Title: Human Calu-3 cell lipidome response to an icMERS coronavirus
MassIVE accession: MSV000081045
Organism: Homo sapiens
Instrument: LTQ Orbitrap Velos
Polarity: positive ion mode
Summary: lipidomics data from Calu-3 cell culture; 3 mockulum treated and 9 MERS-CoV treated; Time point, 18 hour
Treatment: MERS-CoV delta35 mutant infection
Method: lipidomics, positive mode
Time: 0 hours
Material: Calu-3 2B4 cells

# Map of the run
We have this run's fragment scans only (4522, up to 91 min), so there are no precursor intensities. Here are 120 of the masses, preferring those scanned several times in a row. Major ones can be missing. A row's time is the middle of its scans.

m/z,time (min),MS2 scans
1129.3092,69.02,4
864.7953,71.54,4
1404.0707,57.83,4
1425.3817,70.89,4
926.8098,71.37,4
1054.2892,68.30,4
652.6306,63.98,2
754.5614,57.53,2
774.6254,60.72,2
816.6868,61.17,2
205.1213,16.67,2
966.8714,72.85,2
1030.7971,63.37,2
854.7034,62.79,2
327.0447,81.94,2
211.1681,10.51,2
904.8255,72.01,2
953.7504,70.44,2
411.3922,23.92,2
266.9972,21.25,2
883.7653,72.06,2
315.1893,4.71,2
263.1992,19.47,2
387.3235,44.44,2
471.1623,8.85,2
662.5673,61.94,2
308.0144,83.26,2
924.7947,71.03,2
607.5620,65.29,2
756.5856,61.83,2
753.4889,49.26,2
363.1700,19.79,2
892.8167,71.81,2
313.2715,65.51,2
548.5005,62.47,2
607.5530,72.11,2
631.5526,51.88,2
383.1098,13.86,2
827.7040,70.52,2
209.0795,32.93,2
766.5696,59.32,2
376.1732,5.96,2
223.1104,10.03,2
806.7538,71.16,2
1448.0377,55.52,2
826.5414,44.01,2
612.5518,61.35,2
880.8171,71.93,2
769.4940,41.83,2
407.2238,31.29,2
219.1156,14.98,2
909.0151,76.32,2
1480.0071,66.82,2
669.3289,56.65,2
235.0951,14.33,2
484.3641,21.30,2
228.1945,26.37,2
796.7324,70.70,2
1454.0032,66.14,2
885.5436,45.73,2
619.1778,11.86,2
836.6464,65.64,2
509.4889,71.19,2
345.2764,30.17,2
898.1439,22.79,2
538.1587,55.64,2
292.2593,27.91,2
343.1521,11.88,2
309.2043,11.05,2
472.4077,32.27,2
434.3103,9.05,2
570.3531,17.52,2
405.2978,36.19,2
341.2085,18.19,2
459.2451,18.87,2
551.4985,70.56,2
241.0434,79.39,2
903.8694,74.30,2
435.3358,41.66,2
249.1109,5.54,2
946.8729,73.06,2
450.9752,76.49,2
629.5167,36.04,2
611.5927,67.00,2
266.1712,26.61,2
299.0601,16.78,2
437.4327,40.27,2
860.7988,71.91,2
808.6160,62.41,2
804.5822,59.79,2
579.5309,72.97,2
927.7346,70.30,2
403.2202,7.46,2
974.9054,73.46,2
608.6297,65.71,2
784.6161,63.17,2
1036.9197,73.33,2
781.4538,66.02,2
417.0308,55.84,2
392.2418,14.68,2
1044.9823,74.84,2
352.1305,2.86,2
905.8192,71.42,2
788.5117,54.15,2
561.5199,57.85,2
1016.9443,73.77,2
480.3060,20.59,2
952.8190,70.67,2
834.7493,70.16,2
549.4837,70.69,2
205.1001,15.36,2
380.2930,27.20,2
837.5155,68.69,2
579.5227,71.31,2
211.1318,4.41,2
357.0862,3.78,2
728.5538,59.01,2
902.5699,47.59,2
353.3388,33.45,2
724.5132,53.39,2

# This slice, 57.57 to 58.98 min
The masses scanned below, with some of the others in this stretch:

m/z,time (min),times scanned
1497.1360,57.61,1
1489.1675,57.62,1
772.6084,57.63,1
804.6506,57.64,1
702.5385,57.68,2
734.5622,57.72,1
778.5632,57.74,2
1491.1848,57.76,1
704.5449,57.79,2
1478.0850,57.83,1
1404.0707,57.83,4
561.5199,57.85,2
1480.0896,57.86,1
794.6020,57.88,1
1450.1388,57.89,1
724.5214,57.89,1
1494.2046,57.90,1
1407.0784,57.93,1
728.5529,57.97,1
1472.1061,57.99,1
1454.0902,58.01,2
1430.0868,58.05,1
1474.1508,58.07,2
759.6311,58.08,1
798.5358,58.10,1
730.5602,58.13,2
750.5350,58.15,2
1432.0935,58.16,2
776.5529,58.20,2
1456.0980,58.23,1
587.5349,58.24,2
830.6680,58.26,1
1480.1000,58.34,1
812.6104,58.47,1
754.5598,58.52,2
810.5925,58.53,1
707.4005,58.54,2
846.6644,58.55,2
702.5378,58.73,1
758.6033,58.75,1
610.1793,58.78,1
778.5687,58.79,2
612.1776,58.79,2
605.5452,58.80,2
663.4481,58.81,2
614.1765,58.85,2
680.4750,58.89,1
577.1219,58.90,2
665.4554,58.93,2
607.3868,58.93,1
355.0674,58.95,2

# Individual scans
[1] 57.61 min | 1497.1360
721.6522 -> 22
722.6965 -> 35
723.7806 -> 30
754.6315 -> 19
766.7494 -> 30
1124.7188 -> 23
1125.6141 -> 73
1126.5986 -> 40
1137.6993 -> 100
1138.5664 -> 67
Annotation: Best ion formula, uncertain: C82H164NO17P2+. A better scan would help confirm this. Some main peaks are unassigned, so the spectrum may be mixed.

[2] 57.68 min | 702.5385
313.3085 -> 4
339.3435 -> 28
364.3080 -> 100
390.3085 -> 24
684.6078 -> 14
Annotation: The ion is C39H77NO7P+. Class: Glycerophospholipids. A better scan would help confirm this.
Assigned peaks:
- 313.3085 C20H41O2+

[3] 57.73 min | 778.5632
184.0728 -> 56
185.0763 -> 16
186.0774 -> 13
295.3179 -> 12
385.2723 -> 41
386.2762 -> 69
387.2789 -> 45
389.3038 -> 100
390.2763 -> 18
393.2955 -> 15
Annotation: No confident match or formula.

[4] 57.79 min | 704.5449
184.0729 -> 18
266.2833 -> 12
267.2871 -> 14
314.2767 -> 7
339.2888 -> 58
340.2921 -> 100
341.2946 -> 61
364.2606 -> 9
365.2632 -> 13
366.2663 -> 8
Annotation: Best ion formula, uncertain: C39H77NO7P+. What was isolated is the M+2 isotope of that ion.

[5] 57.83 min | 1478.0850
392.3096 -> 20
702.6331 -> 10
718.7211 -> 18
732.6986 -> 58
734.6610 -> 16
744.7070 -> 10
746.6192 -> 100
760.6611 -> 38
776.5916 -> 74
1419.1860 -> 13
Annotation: Best ion formula, uncertain: C82H156N2NaO14P2+. Another ion of the same compound would help confirm this. Some main peaks are unassigned, so the spectrum may be mixed.

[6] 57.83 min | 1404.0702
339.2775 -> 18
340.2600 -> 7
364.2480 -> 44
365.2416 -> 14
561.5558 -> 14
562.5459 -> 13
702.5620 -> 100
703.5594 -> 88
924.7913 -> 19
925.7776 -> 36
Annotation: The ion is C78H153N2O14P2+. Another ion of the same compound would help confirm this. Some main peaks are unassigned, so the spectrum may be mixed.

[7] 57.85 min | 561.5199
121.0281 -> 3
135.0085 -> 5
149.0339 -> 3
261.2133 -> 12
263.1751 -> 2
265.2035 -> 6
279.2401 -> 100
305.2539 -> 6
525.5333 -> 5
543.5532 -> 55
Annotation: Best ion formula, uncertain: C37H69O3+. A better scan would help confirm this. Some main peaks are unassigned, so the spectrum may be mixed.

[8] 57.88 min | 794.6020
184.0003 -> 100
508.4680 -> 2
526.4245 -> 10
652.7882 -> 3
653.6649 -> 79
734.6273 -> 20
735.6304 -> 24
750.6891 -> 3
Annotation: Best ion formula, uncertain: C46H85NO7P+. A better scan would help confirm this.

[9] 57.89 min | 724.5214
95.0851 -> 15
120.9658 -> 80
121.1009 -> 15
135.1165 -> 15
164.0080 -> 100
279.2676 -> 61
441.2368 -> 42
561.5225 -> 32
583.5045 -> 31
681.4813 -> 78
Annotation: The ion is C39H76NNaO7P+. Class: Glycerophospholipids.
Assigned peaks:
- 95.0851 C7H11+
- 121.1009 C9H13+
- 135.1165 C10H15+
- 164.0080 C2H8NNaO4P+
- 279.2676 C19H35O+
- 441.2368 C21H39NaO6P+
- 583.5045 C37H68NaO3+
- 681.4813 C37H71NaO7P+

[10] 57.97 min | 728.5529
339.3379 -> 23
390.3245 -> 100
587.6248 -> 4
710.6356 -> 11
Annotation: Tentatively the lipid PE 36:1 (C41H80NO8P, [M+H-H2O]+).

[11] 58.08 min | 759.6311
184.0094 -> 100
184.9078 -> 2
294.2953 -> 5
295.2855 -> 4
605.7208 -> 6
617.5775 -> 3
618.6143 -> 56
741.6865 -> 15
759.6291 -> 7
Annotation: Best ion formula, uncertain: C43H88N2O6P+. A better scan would help confirm this. Some main peaks are unassigned, so the spectrum may be mixed.

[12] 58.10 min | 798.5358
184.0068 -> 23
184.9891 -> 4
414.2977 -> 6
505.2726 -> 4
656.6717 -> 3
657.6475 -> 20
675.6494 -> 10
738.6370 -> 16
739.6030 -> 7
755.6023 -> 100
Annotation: The ion is C45H78NNaO7P+. A better scan would help confirm this. Some main peaks are unassigned, so the spectrum may be mixed.

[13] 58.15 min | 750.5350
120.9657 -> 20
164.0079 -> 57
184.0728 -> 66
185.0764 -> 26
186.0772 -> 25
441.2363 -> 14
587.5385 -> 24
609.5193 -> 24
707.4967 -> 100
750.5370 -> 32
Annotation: Best ion formula, uncertain: C41H78NNaO7P+. Class: Glycerophospholipids. A better scan would help confirm this.
Assigned peaks:
- 164.0079 C2H8NNaO4P+
- 441.2363 C21H39NaO6P+
- 587.5385 C39H71O3+
- 609.5193 C39H70NaO3+
- 707.4967 C39H73NaO7P+
- 750.5370 precursor

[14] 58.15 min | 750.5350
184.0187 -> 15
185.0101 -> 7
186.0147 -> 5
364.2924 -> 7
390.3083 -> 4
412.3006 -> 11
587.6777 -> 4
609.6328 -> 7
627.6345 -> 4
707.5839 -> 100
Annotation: The ion is C41H78NNaO7P+. A better scan would help confirm this. Some main peaks are unassigned, so the spectrum may be mixed.

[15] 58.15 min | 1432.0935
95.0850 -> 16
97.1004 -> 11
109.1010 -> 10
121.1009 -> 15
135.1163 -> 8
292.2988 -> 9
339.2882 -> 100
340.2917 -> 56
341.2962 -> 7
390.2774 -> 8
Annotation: Low-mass fragments fit 135.1163 C10H15+, 121.1009 C9H13+, 109.1010 C8H13+, 97.1004 C7H13+, 95.0850 C7H11+.

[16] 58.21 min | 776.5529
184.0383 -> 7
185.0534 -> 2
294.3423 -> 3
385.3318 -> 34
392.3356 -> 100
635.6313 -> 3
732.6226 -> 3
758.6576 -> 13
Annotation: The ion is C45H79NO7P+. A better scan would help confirm this.

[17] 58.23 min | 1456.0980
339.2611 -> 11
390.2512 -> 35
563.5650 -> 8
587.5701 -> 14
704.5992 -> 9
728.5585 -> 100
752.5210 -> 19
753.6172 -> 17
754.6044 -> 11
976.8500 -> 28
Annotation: Best ion formula, uncertain: C82H157N2O14P2+. Another ion of the same compound would help confirm this. Some main peaks are unassigned, so the spectrum may be mixed.

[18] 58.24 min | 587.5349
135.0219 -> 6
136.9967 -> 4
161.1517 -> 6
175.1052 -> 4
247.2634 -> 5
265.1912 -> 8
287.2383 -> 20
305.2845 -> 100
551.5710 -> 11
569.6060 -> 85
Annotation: Best ion formula, uncertain: C39H71O3+. A better scan would help confirm this.

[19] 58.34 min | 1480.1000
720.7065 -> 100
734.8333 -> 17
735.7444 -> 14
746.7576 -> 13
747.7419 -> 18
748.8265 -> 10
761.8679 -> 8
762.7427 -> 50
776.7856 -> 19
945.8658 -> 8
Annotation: The ion is C84H157N2O14P2+. Another ion of the same compound would help confirm this. Some main peaks are unassigned, so the spectrum may be mixed.

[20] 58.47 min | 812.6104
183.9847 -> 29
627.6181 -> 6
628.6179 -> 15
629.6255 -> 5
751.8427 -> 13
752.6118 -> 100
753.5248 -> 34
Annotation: Best ion formula, uncertain: C46H87NO8P+. A better scan would help confirm this.

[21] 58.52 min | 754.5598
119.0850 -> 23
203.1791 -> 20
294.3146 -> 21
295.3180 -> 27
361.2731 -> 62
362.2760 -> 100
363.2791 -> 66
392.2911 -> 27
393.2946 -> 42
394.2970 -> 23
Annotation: Low-mass fragments fit 119.0850 C9H11+.

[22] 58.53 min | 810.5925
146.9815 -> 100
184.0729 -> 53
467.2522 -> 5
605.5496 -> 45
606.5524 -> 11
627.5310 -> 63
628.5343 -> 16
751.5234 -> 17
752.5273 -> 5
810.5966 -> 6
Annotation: C44H86NO8P, [M+Na]+: PC 36:1 or an isomer (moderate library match). (phosphatidylcholine).
Assigned peaks:
- 146.9815 C2H5NaO4P+
- 605.5496 C39H73O4+
- 751.5234 C41H77NaO8P+
- 810.5966 precursor

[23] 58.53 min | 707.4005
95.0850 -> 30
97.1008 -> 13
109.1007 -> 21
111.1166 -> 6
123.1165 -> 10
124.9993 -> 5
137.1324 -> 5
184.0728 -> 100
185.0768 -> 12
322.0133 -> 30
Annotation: Low-mass fragments fit 137.1324 C10H17+, 123.1165 C9H15+, 111.1166 C8H15+, 109.1007 C8H13+, 97.1008 C7H13+, 95.0850 C7H11+.

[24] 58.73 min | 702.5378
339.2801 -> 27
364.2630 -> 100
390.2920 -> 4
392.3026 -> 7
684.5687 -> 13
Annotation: The ion is C39H77NO7P+. Class: Glycerophospholipids. A better scan would help confirm this.
Assigned peaks:
- 364.2630 C25H34NO+

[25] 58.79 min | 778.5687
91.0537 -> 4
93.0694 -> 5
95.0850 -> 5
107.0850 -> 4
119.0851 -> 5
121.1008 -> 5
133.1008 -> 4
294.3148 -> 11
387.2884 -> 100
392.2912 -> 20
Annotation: The ion is C45H81NO7P+. Class: Glycerophospholipids.
Assigned peaks:
- 91.0537 C7H7+
- 93.0694 C7H9+
- 95.0850 C7H11+
- 119.0851 C9H11+
- 121.1008 C9H13+
- 133.1008 C10H13+
- 294.3148 C20H40N+
- 387.2884 C25H39O3+
- 392.2912 C20H43NO4P+

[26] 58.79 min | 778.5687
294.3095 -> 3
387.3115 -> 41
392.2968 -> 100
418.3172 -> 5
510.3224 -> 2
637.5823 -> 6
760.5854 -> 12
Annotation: Best ion formula, uncertain: C45H81NO7P+.

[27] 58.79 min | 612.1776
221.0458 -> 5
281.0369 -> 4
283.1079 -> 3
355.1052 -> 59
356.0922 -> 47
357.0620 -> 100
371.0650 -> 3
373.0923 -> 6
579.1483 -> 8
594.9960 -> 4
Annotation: Reads as siloxane background ion. A better scan would help confirm this.

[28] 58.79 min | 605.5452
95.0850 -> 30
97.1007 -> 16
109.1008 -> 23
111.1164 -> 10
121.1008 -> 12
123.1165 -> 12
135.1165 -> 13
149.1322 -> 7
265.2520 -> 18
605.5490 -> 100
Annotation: Likely formula C39H74O5 ([M+H-H2O]+, ion C39H73O4+). Class: Glycerolipids.
Assigned peaks:
- 95.0850 C7H11+
- 97.1007 C7H13+
- 109.1008 C8H13+
- 111.1164 C8H15+
- 121.1008 C9H13+
- 123.1165 C9H15+
- 135.1165 C10H15+
- 149.1322 C11H17+
- 265.2520 C18H33O+
- 605.5490 precursor

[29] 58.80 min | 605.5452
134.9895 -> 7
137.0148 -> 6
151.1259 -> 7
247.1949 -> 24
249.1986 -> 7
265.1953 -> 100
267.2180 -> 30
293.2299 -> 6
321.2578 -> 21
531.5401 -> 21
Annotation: Likely formula C39H74O5 ([M+H-H2O]+, ion C39H73O4+). Class: Glycerolipids. A better scan would help confirm this.
Assigned peaks:
- 265.1953 C20H25+
- 321.2578 C24H33+

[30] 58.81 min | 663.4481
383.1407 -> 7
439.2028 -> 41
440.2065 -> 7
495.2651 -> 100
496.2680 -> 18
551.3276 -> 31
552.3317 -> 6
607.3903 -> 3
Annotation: Likely Tris(2,4-di-tert-butylphenyl)phosphate, CC(C)(C)c1ccc(OP(=O)(Oc2ccc(C(C)(C)C)cc2C(C)(C)C)Oc2ccc(C(C)(C)C)cc2C(C)(C)C)c(C(C)(C)C)c1 (C42H63O4P, [M+H]+). Class: Organic phosphoric acids and derivatives.
Candidates for C42H63O4P [M+H]+, with the chance of each:
- 0.83 Tris(2,4-di-tert-butylphenyl)phosphate, CC(C)(C)c1ccc(OP(=O)(Oc2ccc(C(C)(C)C)cc2C(C)(C)C)Oc2ccc(C(C)(C)C)cc2C(C)(C)C)c(C(C)(C)C)c1
- 0.17 something else
Assigned peaks:
- 383.1407 C22H24O4P+
- 439.2028 C26H32O4P+
- 495.2651 C30H40O4P+
- 551.3276 C34H48O4P+

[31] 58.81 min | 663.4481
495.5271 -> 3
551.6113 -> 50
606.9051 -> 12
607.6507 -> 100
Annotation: The ion is C42H64O4P+. A better scan would help confirm this. Some main peaks are unassigned, so the spectrum may be mixed.

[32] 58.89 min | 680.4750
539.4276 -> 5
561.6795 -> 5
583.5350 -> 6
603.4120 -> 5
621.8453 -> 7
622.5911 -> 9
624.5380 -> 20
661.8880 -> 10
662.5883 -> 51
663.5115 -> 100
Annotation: Best ion formula, uncertain: C42H67NO4P+. Another ion of the same compound would help confirm this. Some main peaks are unassigned, so the spectrum may be mixed.

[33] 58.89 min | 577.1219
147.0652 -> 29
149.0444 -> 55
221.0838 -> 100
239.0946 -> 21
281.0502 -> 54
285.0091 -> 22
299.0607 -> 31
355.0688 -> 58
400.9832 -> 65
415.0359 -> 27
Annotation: Unassigned.

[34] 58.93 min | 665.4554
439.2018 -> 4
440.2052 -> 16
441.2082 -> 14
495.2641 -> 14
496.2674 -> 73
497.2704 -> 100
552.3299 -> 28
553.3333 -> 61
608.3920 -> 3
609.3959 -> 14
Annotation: Best ion formula, uncertain: C42H64O4P+. What was isolated is the M+2 isotope of that ion.

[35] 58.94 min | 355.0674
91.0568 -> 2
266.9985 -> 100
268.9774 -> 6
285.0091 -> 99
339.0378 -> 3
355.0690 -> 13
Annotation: Reads as siloxane background ion.

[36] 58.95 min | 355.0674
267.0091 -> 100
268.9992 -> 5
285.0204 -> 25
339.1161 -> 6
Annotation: Reads as siloxane background ion. A better scan would help confirm this.

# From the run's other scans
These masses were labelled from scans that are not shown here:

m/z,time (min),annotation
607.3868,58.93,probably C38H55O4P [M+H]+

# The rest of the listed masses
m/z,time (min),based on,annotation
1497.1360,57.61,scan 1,tentatively C82H164NO17P2+ (the spectrum may be mixed)
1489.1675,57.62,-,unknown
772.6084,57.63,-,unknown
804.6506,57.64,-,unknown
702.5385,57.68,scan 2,probably C39H77NO7P+
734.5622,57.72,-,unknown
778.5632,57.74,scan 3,unknown
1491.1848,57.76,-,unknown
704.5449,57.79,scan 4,perhaps an isotope peak of C39H77NO7P+
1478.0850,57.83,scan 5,tentatively C82H156N2NaO14P2+ (the spectrum may be mixed)
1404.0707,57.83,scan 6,probably C78H153N2O14P2+ (the spectrum may be mixed)
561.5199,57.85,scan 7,tentatively C37H69O3+ (the spectrum may be mixed)
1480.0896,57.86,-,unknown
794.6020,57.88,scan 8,tentatively C46H85NO7P+
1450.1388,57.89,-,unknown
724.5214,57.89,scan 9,C39H76NNaO7P+
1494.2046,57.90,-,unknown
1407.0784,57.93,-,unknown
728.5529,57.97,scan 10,"tentatively PE 36:1, C41H80NO8P [M+H-H2O]+"
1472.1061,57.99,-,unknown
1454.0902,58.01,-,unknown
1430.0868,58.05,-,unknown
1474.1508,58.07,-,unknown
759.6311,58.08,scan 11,tentatively C43H88N2O6P+ (the spectrum may be mixed)
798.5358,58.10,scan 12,probably C45H78NNaO7P+ (the spectrum may be mixed)
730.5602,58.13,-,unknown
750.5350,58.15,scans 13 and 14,tentatively C41H78NNaO7P+
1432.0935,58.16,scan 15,unknown
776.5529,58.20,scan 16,probably C45H79NO7P+
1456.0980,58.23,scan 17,tentatively C82H157N2O14P2+ (the spectrum may be mixed)
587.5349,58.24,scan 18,tentatively C39H71O3+
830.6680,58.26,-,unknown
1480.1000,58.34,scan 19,probably C84H157N2O14P2+ (the spectrum may be mixed)
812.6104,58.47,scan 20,tentatively C46H87NO8P+
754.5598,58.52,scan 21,unknown
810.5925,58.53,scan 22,"tentatively PC 36:1 or an isomer, C44H86NO8P [M+Na]+"
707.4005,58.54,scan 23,unknown
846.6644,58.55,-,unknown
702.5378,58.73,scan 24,probably C39H77NO7P+
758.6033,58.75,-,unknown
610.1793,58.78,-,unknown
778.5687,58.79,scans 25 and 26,C45H81NO7P+
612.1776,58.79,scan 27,probably a siloxane background ion
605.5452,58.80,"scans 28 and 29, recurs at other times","probably C39H74O5 [M+H-H2O]+ (perhaps background, or a peak's tail)"
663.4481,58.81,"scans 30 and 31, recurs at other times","likely Tris(2,4-di-tert-butylphenyl)phosphate, C42H63O4P [M+H]+, usually a lab contaminant (perhaps background, or a peak's tail)"
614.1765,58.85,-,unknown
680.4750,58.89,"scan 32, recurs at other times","tentatively C42H67NO4P+ (the spectrum may be mixed) (perhaps background, or a peak's tail)"
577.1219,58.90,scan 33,unknown
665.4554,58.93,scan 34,perhaps an isotope peak of C42H64O4P+
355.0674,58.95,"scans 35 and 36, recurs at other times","probably a siloxane background ion (perhaps background, or a peak's tail)"